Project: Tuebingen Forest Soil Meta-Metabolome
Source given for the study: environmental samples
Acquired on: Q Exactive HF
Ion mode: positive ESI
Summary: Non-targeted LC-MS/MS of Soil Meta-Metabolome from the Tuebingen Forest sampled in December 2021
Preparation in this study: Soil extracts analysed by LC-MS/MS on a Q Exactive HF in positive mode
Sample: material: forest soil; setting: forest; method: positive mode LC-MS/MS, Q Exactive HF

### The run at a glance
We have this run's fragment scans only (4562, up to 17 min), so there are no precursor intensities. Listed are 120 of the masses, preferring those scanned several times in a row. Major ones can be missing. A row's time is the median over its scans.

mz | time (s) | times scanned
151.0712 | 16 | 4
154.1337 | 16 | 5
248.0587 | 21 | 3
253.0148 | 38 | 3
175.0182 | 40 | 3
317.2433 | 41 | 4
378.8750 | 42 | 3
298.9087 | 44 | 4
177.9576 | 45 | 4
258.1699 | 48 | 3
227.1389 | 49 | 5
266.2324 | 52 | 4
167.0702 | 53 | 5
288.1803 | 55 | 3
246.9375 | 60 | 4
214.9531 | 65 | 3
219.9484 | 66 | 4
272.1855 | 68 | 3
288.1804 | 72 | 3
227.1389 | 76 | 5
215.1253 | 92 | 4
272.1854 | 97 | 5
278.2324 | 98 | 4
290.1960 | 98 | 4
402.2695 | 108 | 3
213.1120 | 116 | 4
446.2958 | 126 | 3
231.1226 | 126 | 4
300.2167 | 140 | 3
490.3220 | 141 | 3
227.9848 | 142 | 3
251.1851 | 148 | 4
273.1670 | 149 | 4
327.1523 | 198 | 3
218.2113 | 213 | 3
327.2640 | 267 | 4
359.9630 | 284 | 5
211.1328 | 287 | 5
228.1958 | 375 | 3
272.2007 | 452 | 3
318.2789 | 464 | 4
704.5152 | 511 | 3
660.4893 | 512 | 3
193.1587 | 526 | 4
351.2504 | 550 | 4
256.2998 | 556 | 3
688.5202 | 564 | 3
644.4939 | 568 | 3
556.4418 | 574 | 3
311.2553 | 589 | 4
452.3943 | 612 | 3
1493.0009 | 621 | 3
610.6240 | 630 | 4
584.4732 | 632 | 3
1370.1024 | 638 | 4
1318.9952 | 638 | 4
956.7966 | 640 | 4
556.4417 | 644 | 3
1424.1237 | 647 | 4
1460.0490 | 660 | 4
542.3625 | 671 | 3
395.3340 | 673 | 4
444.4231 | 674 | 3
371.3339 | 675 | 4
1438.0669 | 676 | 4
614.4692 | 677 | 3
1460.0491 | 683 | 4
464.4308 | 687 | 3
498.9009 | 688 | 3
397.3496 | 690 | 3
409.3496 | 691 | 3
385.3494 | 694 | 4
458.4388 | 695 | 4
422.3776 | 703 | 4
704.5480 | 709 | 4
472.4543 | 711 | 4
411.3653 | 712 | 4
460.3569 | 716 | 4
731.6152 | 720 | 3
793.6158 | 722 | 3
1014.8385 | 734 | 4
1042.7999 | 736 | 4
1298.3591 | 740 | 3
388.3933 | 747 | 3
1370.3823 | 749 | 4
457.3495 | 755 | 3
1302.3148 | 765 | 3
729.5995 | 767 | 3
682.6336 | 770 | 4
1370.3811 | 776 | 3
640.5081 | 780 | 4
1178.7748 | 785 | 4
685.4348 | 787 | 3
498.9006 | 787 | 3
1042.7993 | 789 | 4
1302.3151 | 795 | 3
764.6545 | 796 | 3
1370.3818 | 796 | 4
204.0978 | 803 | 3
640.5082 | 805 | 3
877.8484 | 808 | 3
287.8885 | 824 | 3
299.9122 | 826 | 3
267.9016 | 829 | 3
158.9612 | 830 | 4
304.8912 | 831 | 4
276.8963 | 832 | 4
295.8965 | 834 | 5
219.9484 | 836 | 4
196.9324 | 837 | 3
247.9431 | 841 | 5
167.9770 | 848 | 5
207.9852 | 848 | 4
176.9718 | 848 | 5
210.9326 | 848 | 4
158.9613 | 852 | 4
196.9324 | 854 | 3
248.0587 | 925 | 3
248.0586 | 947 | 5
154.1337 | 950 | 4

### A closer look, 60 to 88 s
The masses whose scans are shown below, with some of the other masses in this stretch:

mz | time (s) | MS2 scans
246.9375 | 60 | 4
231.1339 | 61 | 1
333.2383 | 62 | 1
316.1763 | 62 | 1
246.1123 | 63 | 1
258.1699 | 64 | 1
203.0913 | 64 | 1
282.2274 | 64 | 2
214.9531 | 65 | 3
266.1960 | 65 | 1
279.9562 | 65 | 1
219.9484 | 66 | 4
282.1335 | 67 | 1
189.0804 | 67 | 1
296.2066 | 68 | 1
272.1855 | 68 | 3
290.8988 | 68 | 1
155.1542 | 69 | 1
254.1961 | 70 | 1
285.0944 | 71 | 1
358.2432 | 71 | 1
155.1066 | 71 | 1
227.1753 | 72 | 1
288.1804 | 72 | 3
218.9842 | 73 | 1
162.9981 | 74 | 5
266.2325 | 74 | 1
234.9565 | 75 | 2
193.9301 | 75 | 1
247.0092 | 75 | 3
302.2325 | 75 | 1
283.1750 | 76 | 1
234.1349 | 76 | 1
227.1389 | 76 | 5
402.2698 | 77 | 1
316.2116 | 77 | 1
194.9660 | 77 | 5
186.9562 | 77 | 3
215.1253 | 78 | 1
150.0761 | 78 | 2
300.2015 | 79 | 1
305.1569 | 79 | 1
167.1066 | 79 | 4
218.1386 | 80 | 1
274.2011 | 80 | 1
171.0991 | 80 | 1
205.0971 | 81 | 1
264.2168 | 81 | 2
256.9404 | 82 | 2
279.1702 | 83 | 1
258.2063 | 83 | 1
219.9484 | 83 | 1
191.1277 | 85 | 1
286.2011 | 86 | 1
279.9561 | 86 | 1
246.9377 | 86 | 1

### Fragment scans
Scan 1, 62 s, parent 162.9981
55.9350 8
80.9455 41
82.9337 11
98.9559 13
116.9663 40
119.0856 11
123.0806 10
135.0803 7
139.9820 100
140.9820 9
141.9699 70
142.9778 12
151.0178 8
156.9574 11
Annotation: Likely inorganic or metal-containing ion. This scan alone may not settle the call. (p = 0.78)

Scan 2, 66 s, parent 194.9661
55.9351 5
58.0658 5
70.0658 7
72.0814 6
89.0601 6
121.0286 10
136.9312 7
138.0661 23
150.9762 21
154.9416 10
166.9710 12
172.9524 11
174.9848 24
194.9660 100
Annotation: Precursor loses CO to 166.9710, CO2 to 150.9762. No formula scored well. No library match.

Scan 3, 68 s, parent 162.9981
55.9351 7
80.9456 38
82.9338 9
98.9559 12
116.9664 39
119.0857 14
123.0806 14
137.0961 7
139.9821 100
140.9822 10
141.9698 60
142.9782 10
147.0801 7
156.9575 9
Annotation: Likely inorganic or metal-containing ion. This scan alone may not settle the call. (p = 0.78)

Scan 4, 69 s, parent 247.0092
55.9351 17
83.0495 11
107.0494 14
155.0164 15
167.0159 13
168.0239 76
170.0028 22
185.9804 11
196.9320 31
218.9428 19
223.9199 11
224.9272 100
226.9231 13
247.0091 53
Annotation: No formula scored well. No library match.

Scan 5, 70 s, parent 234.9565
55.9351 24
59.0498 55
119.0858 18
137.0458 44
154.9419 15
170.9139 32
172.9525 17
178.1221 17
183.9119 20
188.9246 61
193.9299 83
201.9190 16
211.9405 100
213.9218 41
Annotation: Probably not a sample metabolite as such: iron adduct ion, FeC5H8N2O3Cl+. (p = 0.69)

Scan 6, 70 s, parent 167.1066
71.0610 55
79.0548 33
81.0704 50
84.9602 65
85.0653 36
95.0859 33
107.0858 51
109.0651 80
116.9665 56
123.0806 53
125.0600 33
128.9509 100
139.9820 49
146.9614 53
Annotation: Precursor loses C3H6 to 125.0600, C2H4O2 to 107.0858. Low-mass fragments fit 125.0600 C7H9O2+, 123.0806 C8H11O+, 109.0651 C7H9O+, 107.0858 C8H11+, 95.0859 C7H11+, 85.0653 C5H9O+, 81.0704 C6H9+, 79.0548 C6H7+. No formula scored well. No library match.

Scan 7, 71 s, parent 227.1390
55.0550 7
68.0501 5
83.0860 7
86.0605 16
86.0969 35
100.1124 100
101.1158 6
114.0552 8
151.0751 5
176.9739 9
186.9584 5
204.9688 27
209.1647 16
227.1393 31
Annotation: Likely formula C11H18N2O3 ([M+H]+, ion C11H19N2O3+). (p = 0.71). Class: Carboxylic acids and derivatives.
Annotated peaks: 55.0550 C4H7+; 68.0501 C4H6N+; 83.0860 C6H11+; 86.0605 C4H8NO+; 86.0969 C5H12N+; 100.1124 C6H14N+; 114.0552 C5H8NO2+; 151.0751 C9H11O2+ (loss of C2H8N2O); 227.1393 precursor
Candidates for C11H18N2O3 [M+H]+, with the chance of each: CCC(C)C(NC(=O)C1CC=CN1)C(=O)O (in silico): 0.11; not listed: 0.89

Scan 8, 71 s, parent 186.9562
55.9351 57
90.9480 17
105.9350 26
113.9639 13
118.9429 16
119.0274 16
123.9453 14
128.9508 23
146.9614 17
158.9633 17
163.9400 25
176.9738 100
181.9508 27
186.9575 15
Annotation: Likely inorganic or metal-containing ion. (p = 0.80)

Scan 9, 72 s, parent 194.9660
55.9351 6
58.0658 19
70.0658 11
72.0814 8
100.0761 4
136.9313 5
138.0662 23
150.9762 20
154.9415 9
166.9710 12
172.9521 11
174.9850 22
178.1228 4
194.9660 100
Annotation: Precursor loses CO to 166.9710, CO2 to 150.9762. No formula scored well. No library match.

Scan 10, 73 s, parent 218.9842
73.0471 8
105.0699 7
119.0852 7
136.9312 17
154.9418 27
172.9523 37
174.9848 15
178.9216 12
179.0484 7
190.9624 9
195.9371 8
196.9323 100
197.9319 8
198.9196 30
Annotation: No formula scored well. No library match.

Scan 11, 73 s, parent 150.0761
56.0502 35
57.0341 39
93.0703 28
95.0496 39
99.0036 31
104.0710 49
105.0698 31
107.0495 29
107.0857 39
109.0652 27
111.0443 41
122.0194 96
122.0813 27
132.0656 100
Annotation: Likely formula C5H11NO4 ([M+H]+, ion C5H12NO4+). Much of the strong signal is not assigned to this ion.

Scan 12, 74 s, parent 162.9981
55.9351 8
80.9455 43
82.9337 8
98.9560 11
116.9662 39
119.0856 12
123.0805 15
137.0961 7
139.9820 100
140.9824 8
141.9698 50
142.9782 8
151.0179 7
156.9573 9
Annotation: Likely inorganic or metal-containing ion. This scan alone may not settle the call. (p = 0.78)

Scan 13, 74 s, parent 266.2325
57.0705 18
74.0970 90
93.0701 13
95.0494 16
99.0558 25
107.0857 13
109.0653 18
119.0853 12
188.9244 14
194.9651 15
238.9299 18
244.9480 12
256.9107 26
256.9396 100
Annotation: Low-mass fragments fit 74.0970 C4H12N+, 57.0705 C4H9+. No formula scored well. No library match.

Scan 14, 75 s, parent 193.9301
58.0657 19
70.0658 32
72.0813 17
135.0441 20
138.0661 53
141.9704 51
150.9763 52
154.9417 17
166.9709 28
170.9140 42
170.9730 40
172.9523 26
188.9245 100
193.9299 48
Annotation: Likely inorganic or metal-containing ion. This scan alone may not settle the call. (p = 0.78)

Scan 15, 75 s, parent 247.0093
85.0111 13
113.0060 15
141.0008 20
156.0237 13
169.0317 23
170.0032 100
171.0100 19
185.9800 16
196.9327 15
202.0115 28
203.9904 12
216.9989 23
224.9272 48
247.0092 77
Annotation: Precursor loses CH2O to 216.9989. No formula scored well. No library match.

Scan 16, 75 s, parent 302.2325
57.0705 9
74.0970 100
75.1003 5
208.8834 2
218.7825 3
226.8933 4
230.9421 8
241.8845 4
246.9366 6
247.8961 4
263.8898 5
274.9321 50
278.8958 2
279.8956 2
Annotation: Tentative composition C16H32NO4+. (p = 0.84).
Annotated peaks: 57.0705 C4H9+

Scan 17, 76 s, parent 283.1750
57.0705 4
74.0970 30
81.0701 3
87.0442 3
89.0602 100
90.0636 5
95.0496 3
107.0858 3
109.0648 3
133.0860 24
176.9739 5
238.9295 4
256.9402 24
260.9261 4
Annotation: Tentatively Hexaethylene glycol, OCCOCCOCCOCCOCCOCCO (C12H26O7, [M+H]+). (p = 0.57).
Annotated peaks: 89.0602 C4H9O2+; 133.0860 C6H13O3+
Candidates for C12H26O7 [M+H]+, with the chance of each: Hexaethylene glycol, OCCOCCOCCOCCOCCOCCO: 0.57; not listed: 0.43

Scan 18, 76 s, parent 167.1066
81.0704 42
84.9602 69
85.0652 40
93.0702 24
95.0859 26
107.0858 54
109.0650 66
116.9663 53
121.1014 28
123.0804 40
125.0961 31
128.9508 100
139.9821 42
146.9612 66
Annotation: Likely formula C10H14O2 ([M+H]+, ion C10H15O2+). (p = 0.93).
Annotated peaks: 81.0704 C6H9+ (loss of C4H6O2); 85.0652 C5H9O+ (loss of C5H6O); 93.0702 C7H9+ (loss of C3H6O2); 95.0859 C7H11+ (loss of C3H4O2); 107.0858 C8H11+ (loss of C2H4O2); 109.0650 C7H9O+ (loss of C3H6O); 121.1014 C9H13+ (loss of CH2O2); 123.0804 C8H11O+ (loss of C2H4O); 125.0961 C8H13O+ (loss of C2H2O)

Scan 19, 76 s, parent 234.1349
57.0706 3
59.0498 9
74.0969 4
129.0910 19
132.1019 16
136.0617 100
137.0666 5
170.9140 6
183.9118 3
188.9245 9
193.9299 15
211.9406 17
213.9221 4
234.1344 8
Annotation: Likely formula C11H15N5O ([M+H]+, ion C11H16N5O+). This scan alone may not settle the call. (p = 0.73).
Annotated peaks: 59.0498 C3H7O+; 136.0617 C5H6N5+ (loss of C6H10O); 234.1344 precursor

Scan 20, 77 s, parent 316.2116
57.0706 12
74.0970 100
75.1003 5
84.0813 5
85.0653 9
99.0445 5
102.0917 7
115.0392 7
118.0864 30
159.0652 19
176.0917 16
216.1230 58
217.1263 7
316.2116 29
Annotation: Likely formula C16H29NO5 ([M+H]+, ion C16H30NO5+). (p = 0.88).
Annotated peaks: 57.0706 C4H9+; 74.0970 C4H12N+; 84.0813 C5H10N+; 85.0653 C5H9O+; 99.0445 C5H7O2+; 102.0917 C5H12NO+; 115.0392 C5H7O3+; 118.0864 C5H12NO2+; 159.0652 C7H11O4+; 176.0917 C7H14NO4+; 216.1230 C10H18NO4+; 316.2116 precursor
Candidates for C16H29NO5 [M+H]+, with the chance of each: COC(=O)CCC(=O)OCCN1C(C)(C)CC(O)CC1(C)C: 0.45; C=C(CC(=O)OC)OOCCN1C(C)(C)CC(O)CC1(C)C: 0.14; CC1(C)CC(O)CC(C)(C)N1CCOC(=O)CCCC(=O)O (in silico): 0.03; not listed: 0.38

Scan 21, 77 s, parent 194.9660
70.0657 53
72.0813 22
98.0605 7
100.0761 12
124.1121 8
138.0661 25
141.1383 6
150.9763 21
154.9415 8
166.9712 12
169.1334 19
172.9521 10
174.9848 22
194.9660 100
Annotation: Precursor loses CO to 166.9712, CO2 to 150.9763. No formula scored well. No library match.

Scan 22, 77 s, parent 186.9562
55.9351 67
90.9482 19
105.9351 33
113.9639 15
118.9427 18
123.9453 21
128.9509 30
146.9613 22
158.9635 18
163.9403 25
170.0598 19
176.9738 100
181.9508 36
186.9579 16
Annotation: Likely inorganic or metal-containing ion. (p = 0.80)

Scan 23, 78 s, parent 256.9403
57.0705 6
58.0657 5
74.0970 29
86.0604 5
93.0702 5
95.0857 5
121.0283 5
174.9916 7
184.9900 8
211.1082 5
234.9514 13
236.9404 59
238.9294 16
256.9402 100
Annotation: No formula scored well. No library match.

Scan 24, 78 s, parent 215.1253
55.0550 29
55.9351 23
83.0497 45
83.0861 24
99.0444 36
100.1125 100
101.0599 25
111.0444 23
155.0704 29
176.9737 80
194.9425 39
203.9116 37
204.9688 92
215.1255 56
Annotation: Low-mass fragments fit 155.0704 C8H11O3+. No formula scored well. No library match.

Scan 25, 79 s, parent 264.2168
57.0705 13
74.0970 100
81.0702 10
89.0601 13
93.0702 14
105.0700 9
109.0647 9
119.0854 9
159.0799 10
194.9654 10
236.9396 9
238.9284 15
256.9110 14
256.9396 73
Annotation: Tentative composition C13H30NO4+. (p = 0.77).
Annotated peaks: 57.0705 C4H9+; 81.0702 C6H9+; 89.0601 C4H9O2+; 93.0702 C7H9+; 105.0700 C8H9+; 109.0647 C7H9O+; 119.0854 C9H11+

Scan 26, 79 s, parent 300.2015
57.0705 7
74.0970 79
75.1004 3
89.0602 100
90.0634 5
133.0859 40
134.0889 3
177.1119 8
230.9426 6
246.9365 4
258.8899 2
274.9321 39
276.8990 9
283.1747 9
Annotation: Appears at about the same time as scan 17, and together they fit one molecule, C12H26O7, as [M+H]+ there and [M+NH4]+ here. That would make the ion C12H30NO7+.
Annotated peaks: 57.0705 C4H9+; 89.0602 C4H9O2+; 133.0859 C6H13O3+

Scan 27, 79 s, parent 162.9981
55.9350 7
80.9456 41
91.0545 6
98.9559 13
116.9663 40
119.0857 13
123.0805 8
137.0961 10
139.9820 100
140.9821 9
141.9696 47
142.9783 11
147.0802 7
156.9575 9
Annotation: Likely inorganic or metal-containing ion. This scan alone may not settle the call. (p = 0.78)

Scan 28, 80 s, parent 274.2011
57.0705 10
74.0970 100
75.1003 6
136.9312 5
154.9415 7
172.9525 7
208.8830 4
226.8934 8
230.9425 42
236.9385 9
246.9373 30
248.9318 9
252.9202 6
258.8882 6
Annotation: The ion is C14H28NO4+. (p = 0.96).
Annotated peaks: 57.0705 C4H9+

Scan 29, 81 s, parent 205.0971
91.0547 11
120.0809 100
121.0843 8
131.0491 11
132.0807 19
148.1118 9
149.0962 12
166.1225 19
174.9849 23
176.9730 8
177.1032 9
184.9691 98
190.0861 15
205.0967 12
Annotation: Likely formula C11H12N2O2 ([M+H]+, ion C11H13N2O2+).

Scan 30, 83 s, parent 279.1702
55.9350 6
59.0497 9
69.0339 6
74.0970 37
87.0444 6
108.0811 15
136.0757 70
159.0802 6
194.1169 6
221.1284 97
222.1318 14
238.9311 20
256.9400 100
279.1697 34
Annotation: Low-mass fragments fit 136.0757 C8H10NO+, 108.0811 C7H10N+, 87.0444 C4H7O2+, 74.0970 C4H12N+, 69.0339 C4H5O+, 59.0497 C3H7O+. Possible markers: 136.0757 (tyrosine immonium). No formula scored well. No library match.

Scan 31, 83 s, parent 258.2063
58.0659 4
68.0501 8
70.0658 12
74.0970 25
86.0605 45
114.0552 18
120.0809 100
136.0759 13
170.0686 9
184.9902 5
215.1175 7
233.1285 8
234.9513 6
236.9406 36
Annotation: Tentative composition C14H28NO3+. (p = 0.63).
Annotated peaks: 58.0659 C3H8N+; 68.0501 C4H6N+; 70.0658 C4H8N+; 74.0970 C4H12N+; 86.0605 C4H8NO+; 114.0552 C5H8NO2+; 120.0809 C8H10N+; 136.0759 C8H10NO+

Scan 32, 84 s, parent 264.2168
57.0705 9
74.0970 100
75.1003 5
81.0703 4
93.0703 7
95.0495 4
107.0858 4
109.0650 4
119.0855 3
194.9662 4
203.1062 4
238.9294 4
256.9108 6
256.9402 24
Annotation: Tentative composition C13H30NO4+. (p = 0.77).
Annotated peaks: 57.0705 C4H9+; 93.0703 C7H9+; 109.0650 C7H9O+

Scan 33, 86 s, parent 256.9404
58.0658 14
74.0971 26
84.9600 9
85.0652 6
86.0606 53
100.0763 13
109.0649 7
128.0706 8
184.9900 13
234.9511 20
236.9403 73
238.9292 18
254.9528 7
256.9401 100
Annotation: No formula scored well. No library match.

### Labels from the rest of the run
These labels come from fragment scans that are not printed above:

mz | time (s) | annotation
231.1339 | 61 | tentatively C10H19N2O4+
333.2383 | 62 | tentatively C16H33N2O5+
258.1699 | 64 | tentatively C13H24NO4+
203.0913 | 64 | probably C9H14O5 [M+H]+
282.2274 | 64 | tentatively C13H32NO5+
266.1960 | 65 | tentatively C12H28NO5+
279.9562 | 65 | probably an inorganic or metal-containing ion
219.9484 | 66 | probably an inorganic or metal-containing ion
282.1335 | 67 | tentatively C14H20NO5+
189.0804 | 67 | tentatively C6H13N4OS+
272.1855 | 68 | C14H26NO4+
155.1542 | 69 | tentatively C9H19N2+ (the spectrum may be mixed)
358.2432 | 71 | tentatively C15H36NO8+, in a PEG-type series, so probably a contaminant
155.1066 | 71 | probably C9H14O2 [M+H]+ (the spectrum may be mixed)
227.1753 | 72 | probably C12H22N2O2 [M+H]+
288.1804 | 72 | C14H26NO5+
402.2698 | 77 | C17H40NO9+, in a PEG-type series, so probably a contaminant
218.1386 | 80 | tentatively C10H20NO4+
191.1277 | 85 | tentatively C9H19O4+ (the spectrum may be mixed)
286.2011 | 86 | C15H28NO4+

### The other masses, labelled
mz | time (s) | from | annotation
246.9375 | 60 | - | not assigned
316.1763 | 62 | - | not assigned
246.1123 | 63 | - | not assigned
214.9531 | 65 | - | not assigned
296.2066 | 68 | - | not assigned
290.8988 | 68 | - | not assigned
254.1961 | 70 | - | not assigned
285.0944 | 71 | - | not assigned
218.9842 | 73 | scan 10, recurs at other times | not assigned (perhaps background, or a peak's tail)
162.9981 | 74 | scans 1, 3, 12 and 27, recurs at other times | probably an inorganic or metal-containing ion (perhaps background, or a peak's tail)
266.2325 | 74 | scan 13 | not assigned
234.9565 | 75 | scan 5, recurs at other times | probably an iron adduct ion (perhaps background, or a peak's tail)
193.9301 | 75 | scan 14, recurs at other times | probably an inorganic or metal-containing ion (perhaps background, or a peak's tail)
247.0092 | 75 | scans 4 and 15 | not assigned
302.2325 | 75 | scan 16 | tentatively C16H32NO4+
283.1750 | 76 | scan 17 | tentatively Hexaethylene glycol, C12H26O7 [M+H]+, usually a lab contaminant
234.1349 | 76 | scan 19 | probably C11H15N5O [M+H]+
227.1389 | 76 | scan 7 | probably C11H18N2O3 [M+H]+
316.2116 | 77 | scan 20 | probably C16H29NO5 [M+H]+
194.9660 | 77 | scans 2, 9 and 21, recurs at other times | not assigned (perhaps background, or a peak's tail)
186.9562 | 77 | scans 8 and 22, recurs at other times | probably an inorganic or metal-containing ion (perhaps background, or a peak's tail)
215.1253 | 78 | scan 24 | not assigned
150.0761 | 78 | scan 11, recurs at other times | probably C5H11NO4 [M+H]+ (the spectrum may be mixed) (perhaps background, or a peak's tail)
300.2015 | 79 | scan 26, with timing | probably [M+NH4]+ of the molecule that gives 283.1750 (tentatively Hexaethylene glycol), usually a lab contaminant
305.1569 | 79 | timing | probably [M+Na]+ of the molecule that gives 283.1750 (tentatively Hexaethylene glycol), usually a lab contaminant
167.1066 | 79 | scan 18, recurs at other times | probably C10H14O2 [M+H]+ (perhaps background, or a peak's tail)
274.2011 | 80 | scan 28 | C14H28NO4+
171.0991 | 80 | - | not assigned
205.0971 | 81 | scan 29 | probably C11H12N2O2 [M+H]+
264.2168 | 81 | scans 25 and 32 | tentatively C13H30NO4+
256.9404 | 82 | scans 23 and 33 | not assigned
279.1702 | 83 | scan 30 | not assigned
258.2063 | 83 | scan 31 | tentatively C14H28NO3+
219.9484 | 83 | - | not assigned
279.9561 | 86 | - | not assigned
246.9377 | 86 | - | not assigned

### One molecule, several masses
- At 76 s, 3 masses probably come from one molecule, tentatively Hexaethylene glycol (C12H26O7), usually a lab contaminant: 283.1750 [M+H]+, 305.1569 [M+Na]+ and 300.2015 [M+NH4]+.